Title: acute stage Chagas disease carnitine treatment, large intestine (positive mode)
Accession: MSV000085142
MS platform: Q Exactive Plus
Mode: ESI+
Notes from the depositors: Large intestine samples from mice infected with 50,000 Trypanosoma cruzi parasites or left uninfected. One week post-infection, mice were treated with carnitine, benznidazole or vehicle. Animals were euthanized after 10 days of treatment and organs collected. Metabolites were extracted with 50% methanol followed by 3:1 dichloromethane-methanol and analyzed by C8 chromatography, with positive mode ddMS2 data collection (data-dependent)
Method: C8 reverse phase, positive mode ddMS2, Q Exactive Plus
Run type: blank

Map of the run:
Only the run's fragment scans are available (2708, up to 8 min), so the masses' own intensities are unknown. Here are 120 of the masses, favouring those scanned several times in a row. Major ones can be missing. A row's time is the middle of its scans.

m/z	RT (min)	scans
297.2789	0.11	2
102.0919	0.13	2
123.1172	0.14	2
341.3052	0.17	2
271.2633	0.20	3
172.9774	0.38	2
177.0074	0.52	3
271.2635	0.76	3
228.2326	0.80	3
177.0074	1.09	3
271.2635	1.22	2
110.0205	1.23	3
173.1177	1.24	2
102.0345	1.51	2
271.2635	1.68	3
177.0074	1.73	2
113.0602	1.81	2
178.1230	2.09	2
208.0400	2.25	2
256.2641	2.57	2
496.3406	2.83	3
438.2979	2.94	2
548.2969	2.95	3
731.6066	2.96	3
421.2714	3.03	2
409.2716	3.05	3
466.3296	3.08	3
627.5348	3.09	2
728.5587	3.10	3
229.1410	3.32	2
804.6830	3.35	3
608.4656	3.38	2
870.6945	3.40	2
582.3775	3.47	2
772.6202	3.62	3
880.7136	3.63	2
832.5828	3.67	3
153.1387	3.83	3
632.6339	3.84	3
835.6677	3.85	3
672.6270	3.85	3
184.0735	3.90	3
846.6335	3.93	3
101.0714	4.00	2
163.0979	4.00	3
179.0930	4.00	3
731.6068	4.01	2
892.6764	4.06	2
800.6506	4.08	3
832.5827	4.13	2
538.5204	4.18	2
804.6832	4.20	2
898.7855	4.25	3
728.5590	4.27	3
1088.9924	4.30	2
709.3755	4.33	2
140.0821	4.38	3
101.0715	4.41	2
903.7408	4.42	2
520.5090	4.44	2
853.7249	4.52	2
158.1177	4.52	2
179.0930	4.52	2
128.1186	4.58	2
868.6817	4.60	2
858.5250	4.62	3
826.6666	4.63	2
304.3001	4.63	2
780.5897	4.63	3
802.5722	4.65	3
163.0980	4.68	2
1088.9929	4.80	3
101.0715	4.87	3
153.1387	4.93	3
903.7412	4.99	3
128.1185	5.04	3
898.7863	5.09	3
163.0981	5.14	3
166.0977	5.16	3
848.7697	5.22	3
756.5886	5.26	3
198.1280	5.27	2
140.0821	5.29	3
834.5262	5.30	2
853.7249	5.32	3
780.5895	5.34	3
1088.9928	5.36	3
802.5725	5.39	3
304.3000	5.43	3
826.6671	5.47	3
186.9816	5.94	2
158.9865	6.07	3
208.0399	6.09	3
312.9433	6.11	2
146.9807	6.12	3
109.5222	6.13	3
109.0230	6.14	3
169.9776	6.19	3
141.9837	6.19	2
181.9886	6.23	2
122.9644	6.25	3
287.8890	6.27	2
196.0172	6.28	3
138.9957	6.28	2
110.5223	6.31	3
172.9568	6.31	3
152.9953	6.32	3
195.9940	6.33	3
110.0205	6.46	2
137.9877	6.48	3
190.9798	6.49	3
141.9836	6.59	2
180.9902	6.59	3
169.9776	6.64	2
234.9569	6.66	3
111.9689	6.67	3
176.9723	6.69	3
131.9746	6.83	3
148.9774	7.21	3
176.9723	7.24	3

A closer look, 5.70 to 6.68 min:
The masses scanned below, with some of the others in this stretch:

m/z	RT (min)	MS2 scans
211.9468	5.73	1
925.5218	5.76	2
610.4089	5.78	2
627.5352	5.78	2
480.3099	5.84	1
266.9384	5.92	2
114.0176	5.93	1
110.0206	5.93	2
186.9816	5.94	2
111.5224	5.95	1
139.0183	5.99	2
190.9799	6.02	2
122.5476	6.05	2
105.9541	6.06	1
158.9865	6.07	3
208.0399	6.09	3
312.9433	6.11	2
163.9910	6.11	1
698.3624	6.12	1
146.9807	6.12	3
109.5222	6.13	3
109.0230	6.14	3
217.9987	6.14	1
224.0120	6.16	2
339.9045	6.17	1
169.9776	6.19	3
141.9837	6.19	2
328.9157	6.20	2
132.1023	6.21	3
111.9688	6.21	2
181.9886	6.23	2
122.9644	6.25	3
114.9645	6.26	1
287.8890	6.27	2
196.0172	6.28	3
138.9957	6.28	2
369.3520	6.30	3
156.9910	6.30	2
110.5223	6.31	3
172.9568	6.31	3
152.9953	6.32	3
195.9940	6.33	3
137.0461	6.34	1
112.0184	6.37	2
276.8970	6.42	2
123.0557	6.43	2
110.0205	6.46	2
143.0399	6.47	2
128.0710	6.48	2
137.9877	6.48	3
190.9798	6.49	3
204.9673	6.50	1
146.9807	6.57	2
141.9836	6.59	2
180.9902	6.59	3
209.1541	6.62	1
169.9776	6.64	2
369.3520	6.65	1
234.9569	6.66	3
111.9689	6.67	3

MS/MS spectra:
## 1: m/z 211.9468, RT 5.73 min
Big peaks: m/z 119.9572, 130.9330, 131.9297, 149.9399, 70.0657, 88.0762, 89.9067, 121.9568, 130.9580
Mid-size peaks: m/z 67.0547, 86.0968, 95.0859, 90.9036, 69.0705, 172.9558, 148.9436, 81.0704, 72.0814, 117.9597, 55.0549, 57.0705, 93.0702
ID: No confident match or formula.

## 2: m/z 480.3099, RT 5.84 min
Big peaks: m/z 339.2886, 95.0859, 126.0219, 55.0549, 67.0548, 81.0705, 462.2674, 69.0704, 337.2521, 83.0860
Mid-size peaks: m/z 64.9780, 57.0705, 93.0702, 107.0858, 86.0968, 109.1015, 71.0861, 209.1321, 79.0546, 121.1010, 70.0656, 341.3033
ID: Fragments are those of a lysophosphatidylethanolamine. Mass fits LPE 18:1, C23H46NO7P, as [M+H]+.
Annotated peaks:
- 55.0549 C4H7+
- 57.0705 C4H9+
- 67.0548 C5H7+
- 69.0704 C5H9+
- 70.0656 C4H8N+
- 71.0861 C5H11+
- 79.0546 C6H7+
- 81.0705 C6H9+
- 83.0860 C6H11+
- 93.0702 C7H9+
- 95.0859 C7H11+
- 107.0858 C8H11+
- 109.1015 C8H13+
- 121.1010 C9H13+
- 209.1321 C16H17+

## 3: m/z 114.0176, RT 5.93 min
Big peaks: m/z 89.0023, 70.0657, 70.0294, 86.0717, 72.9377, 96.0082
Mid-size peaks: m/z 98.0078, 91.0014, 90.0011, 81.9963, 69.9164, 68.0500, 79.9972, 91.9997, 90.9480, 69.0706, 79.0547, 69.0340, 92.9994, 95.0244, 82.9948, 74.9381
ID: Reads as inorganic or metal-containing ion. A better scan would help confirm this.

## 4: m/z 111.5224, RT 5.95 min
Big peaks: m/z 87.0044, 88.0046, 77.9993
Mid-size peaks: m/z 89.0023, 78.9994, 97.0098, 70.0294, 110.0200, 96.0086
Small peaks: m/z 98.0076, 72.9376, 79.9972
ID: Not annotated.

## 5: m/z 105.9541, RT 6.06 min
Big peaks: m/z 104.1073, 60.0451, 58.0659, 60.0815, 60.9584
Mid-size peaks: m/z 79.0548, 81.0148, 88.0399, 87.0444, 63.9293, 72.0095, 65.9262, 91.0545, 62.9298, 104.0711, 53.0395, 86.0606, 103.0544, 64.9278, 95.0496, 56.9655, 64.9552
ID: Reads as inorganic or metal-containing ion. A better scan would help confirm this.

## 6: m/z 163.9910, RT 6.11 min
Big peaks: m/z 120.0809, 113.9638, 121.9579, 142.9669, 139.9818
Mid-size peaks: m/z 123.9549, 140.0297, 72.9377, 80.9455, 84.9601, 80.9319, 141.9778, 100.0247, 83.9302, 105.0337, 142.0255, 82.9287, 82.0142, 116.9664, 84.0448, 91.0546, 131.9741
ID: Unassigned.

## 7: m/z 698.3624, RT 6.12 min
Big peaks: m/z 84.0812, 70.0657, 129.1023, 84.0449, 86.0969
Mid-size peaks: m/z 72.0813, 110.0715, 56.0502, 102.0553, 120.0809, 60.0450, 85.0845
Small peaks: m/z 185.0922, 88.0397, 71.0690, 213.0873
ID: By mass alone: 129.1023 C6H13N2O+, 120.0809 C8H10N+, 110.0715 C5H8N3+, 102.0553 C4H8NO2+, 86.0969 C5H12N+, 84.0812 C5H10N+, 84.0449 C4H6NO+, 72.0813 C4H10N+, 70.0657 C4H8N+, 60.0450 C2H6NO+. Possible markers: 110.0715 (histidine immonium), 86.0969 (leucine or isoleucine immonium), 84.0812 (lysine or pipecolate immonium).

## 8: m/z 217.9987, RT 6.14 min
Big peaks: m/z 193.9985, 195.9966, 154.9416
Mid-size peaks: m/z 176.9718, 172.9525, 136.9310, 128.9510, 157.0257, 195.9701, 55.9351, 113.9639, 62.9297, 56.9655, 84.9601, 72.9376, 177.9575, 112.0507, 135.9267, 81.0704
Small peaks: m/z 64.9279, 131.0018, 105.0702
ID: Probably not a sample metabolite as such: iron adduct ion, FeC5H10N2O4+.

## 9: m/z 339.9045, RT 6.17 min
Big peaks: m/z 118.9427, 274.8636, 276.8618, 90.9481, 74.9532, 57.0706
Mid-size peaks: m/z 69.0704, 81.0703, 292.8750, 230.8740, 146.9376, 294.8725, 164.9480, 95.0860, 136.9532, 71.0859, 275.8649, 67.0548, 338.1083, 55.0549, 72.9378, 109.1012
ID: By mass alone: 109.1012 C8H13+, 95.0860 C7H11+, 81.0703 C6H9+, 71.0859 C5H11+, 69.0704 C5H9+, 67.0548 C5H7+.

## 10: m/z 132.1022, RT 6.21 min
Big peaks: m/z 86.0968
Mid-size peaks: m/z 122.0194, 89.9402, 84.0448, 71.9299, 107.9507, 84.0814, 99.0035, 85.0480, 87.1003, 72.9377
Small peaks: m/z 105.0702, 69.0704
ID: Likely formula C6H13NO2 ([M+H]+, ion C6H14NO2+).
Annotated peaks:
- 69.0704 C5H9+
- 84.0448 C4H6NO+
- 84.0814 C5H10N+
- 86.0968 C5H12N+
Possible structures for C6H13NO2 [M+H]+ (probability):
- Leucine, CC(C)CC(N)C(=O)O 33%
- Isoleucine, CCC(C)C(N)C(=O)O 13%
- none of these 54%

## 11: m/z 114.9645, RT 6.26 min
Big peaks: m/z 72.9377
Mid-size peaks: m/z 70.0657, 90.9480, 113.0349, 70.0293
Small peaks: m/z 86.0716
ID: Reads as inorganic or metal-containing ion.

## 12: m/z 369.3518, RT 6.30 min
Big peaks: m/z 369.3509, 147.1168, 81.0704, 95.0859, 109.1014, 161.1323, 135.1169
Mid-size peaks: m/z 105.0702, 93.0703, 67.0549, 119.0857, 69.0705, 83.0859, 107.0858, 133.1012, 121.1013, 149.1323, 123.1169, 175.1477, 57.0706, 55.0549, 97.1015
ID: Ion formula C27H45+; adduct and structure open.
Annotated peaks:
- 55.0549 C4H7+
- 57.0706 C4H9+
- 67.0549 C5H7+
- 69.0705 C5H9+
- 81.0704 C6H9+
- 83.0859 C6H11+
- 93.0703 C7H9+
- 95.0859 C7H11+
- 97.1015 C7H13+
- 105.0702 C8H9+
- 107.0858 C8H11+
- 109.1014 C8H13+
- 119.0857 C9H11+
- 121.1013 C9H13+
- 123.1169 C9H15+
- 133.1012 C10H13+
- 135.1169 C10H15+
- 147.1168 C11H15+
- 149.1323 C11H17+
- 161.1323 C12H17+
- 175.1477 C13H19+
- 369.3509 C27H45+ precursor

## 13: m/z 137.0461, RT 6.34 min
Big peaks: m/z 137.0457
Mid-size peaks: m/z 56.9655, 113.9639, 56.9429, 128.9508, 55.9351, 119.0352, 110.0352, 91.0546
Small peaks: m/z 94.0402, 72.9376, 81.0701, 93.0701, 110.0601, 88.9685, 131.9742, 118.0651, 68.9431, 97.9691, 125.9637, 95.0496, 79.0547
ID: Likely formula C5H4N4O ([M+H]+, ion C5H5N4O+).

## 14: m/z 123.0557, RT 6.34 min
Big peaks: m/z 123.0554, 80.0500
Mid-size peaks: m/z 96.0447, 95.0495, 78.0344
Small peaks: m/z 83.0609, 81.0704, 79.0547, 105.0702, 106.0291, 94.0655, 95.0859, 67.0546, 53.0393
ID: Tentative: Nicotinamide (C6H6N2O, [M+H]+), NC(=O)c1cccnc1, or a close isomer. The spectrum does not separate it from Isonicotinamide (NC(=O)c1ccncc1).
Annotated peaks:
- 53.0393 C4H5+
- 78.0344 C5H4N+
- 80.0500 C5H6N+
- 96.0447 C5H6NO+
- 106.0291 C6H4NO+
- 123.0554 C6H7N2O+ precursor

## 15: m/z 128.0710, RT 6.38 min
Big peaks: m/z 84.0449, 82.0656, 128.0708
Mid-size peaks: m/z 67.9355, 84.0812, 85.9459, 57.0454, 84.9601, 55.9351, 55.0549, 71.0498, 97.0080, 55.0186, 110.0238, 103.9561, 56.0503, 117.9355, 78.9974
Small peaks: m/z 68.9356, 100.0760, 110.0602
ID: Ion formula C6H10NO2+; adduct and structure open.
Annotated peaks:
- 55.0186 C3H3O+
- 55.0549 C4H7+
- 56.0503 C3H6N+
- 71.0498 C4H7O+
- 82.0656 C5H8N+
- 84.0449 C4H6NO+
- 84.0812 C5H10N+
- 100.0760 C5H10NO+
- 110.0602 C6H8NO+
- 128.0708 C6H10NO2+ precursor

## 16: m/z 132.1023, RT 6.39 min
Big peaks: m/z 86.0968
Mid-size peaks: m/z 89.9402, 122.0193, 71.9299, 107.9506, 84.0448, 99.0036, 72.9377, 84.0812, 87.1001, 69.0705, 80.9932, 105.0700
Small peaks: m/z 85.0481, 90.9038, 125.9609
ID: Likely formula C6H13NO2 ([M+H]+, ion C6H14NO2+).
Annotated peaks:
- 69.0705 C5H9+
- 84.0448 C4H6NO+
- 84.0812 C5H10N+
- 86.0968 C5H12N+
Possible structures for C6H13NO2 [M+H]+ (probability):
- Leucine, CC(C)CC(N)C(=O)O 33%
- Isoleucine, CCC(C)C(N)C(=O)O 13%
- none of these 54%

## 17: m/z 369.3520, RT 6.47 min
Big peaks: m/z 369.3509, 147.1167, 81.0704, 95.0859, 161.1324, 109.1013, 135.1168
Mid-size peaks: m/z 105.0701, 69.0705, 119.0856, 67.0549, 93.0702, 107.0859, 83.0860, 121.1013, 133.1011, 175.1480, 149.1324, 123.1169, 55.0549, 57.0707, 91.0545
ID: Ion formula C27H45+; adduct and structure open.
Annotated peaks:
- 55.0549 C4H7+
- 57.0707 C4H9+
- 67.0549 C5H7+
- 69.0705 C5H9+
- 81.0704 C6H9+
- 83.0860 C6H11+
- 91.0545 C7H7+
- 93.0702 C7H9+
- 95.0859 C7H11+
- 105.0701 C8H9+
- 107.0859 C8H11+
- 109.1013 C8H13+
- 119.0856 C9H11+
- 121.1013 C9H13+
- 123.1169 C9H15+
- 133.1011 C10H13+
- 135.1168 C10H15+
- 147.1167 C11H15+
- 149.1324 C11H17+
- 161.1324 C12H17+
- 175.1480 C13H19+
- 369.3509 C27H45+ precursor

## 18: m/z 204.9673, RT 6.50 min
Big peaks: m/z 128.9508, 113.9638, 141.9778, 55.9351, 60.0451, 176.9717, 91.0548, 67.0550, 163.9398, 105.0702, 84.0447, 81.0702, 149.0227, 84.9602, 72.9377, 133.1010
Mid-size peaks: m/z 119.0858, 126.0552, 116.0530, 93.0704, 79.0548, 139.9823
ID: Probably not a sample metabolite as such: iron adduct ion, FeC4H7NO5+.

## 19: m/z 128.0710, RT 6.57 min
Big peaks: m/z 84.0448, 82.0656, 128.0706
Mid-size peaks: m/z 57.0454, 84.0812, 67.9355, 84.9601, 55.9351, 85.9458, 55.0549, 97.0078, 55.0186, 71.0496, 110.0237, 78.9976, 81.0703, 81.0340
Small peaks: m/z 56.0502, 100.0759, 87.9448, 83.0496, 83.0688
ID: Ion formula C6H10NO2+; adduct and structure open.
Annotated peaks:
- 55.0186 C3H3O+
- 55.0549 C4H7+
- 56.0502 C3H6N+
- 71.0496 C4H7O+
- 81.0340 C5H5O+
- 82.0656 C5H8N+
- 83.0496 C5H7O+
- 84.0448 C4H6NO+
- 84.0812 C5H10N+
- 100.0759 C5H10NO+
- 128.0706 C6H10NO2+ precursor

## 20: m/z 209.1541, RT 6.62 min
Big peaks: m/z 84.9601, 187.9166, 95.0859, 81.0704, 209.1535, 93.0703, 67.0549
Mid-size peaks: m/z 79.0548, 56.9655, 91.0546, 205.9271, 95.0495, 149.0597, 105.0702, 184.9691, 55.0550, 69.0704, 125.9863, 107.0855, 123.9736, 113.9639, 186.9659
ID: By mass alone: 107.0855 C8H11+, 105.0702 C8H9+, 95.0859 C7H11+, 95.0495 C6H7O+, 93.0703 C7H9+, 91.0546 C7H7+, 81.0704 C6H9+, 79.0548 C6H7+, 69.0704 C5H9+, 67.0549 C5H7+. Possible markers: 91.0546 (benzyl or tropylium).

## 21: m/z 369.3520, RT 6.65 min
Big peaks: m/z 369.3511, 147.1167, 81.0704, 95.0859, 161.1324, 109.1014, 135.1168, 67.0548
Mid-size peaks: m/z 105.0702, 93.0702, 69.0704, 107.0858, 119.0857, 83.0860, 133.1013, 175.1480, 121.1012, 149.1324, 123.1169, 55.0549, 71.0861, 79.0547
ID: Ion formula C27H45+; adduct and structure open.
Annotated peaks:
- 55.0549 C4H7+
- 67.0548 C5H7+
- 69.0704 C5H9+
- 71.0861 C5H11+
- 79.0547 C6H7+
- 81.0704 C6H9+
- 83.0860 C6H11+
- 93.0702 C7H9+
- 95.0859 C7H11+
- 105.0702 C8H9+
- 107.0858 C8H11+
- 109.1014 C8H13+
- 119.0857 C9H11+
- 121.1012 C9H13+
- 123.1169 C9H15+
- 133.1013 C10H13+
- 135.1168 C10H15+
- 147.1167 C11H15+
- 149.1324 C11H17+
- 161.1324 C12H17+
- 175.1480 C13H19+
- 369.3511 C27H45+ precursor

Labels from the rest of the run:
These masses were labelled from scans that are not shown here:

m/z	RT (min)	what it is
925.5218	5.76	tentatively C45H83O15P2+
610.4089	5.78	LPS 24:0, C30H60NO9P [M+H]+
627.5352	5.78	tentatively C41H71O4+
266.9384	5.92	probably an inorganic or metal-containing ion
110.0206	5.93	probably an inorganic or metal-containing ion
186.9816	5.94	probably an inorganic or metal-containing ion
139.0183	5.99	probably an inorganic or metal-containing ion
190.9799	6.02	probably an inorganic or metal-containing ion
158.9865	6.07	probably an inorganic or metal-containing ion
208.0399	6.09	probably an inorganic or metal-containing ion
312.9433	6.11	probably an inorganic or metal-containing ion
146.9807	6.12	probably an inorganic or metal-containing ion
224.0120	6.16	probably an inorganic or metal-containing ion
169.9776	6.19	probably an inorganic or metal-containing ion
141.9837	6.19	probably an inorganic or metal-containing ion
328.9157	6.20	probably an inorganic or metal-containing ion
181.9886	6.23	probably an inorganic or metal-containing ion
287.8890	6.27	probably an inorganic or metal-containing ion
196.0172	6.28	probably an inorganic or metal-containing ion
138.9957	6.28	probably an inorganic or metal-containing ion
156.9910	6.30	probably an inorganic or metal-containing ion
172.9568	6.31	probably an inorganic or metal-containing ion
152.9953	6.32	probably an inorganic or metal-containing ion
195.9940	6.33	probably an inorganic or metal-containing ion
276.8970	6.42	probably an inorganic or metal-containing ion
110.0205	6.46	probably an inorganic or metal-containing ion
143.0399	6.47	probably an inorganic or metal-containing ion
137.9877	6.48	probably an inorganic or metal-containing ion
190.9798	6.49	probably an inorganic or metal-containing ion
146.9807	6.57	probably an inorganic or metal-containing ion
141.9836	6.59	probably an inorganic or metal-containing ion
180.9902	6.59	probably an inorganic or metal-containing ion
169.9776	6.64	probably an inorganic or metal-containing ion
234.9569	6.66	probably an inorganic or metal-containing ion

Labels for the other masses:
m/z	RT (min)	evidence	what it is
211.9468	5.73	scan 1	unknown
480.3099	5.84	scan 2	LPE 18:1, C23H46NO7P [M+H]+
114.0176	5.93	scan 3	probably an inorganic or metal-containing ion
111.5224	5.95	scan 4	unknown
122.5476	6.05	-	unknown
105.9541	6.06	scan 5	probably an inorganic or metal-containing ion
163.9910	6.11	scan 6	unknown
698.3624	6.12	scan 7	unknown
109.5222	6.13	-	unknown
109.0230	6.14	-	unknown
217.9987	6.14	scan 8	probably an iron adduct ion
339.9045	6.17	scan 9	unknown
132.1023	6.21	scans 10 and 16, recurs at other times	probably C6H13NO2 [M+H]+ (perhaps background, or a peak's tail)
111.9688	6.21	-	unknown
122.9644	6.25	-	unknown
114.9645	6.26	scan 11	probably an inorganic or metal-containing ion
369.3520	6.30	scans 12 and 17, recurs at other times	C27H45+ (perhaps background, or a peak's tail)
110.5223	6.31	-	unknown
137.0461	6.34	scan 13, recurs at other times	probably C5H4N4O [M+H]+ (perhaps background, or a peak's tail)
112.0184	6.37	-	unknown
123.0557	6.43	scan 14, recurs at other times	tentatively Nicotinamide or an isomer, C6H6N2O [M+H]+ (perhaps background, or a peak's tail)
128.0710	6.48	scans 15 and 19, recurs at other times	C6H10NO2+ (perhaps background, or a peak's tail)
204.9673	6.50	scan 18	probably an iron adduct ion
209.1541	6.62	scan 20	unknown
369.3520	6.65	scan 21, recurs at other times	C27H45+ (perhaps background, or a peak's tail)
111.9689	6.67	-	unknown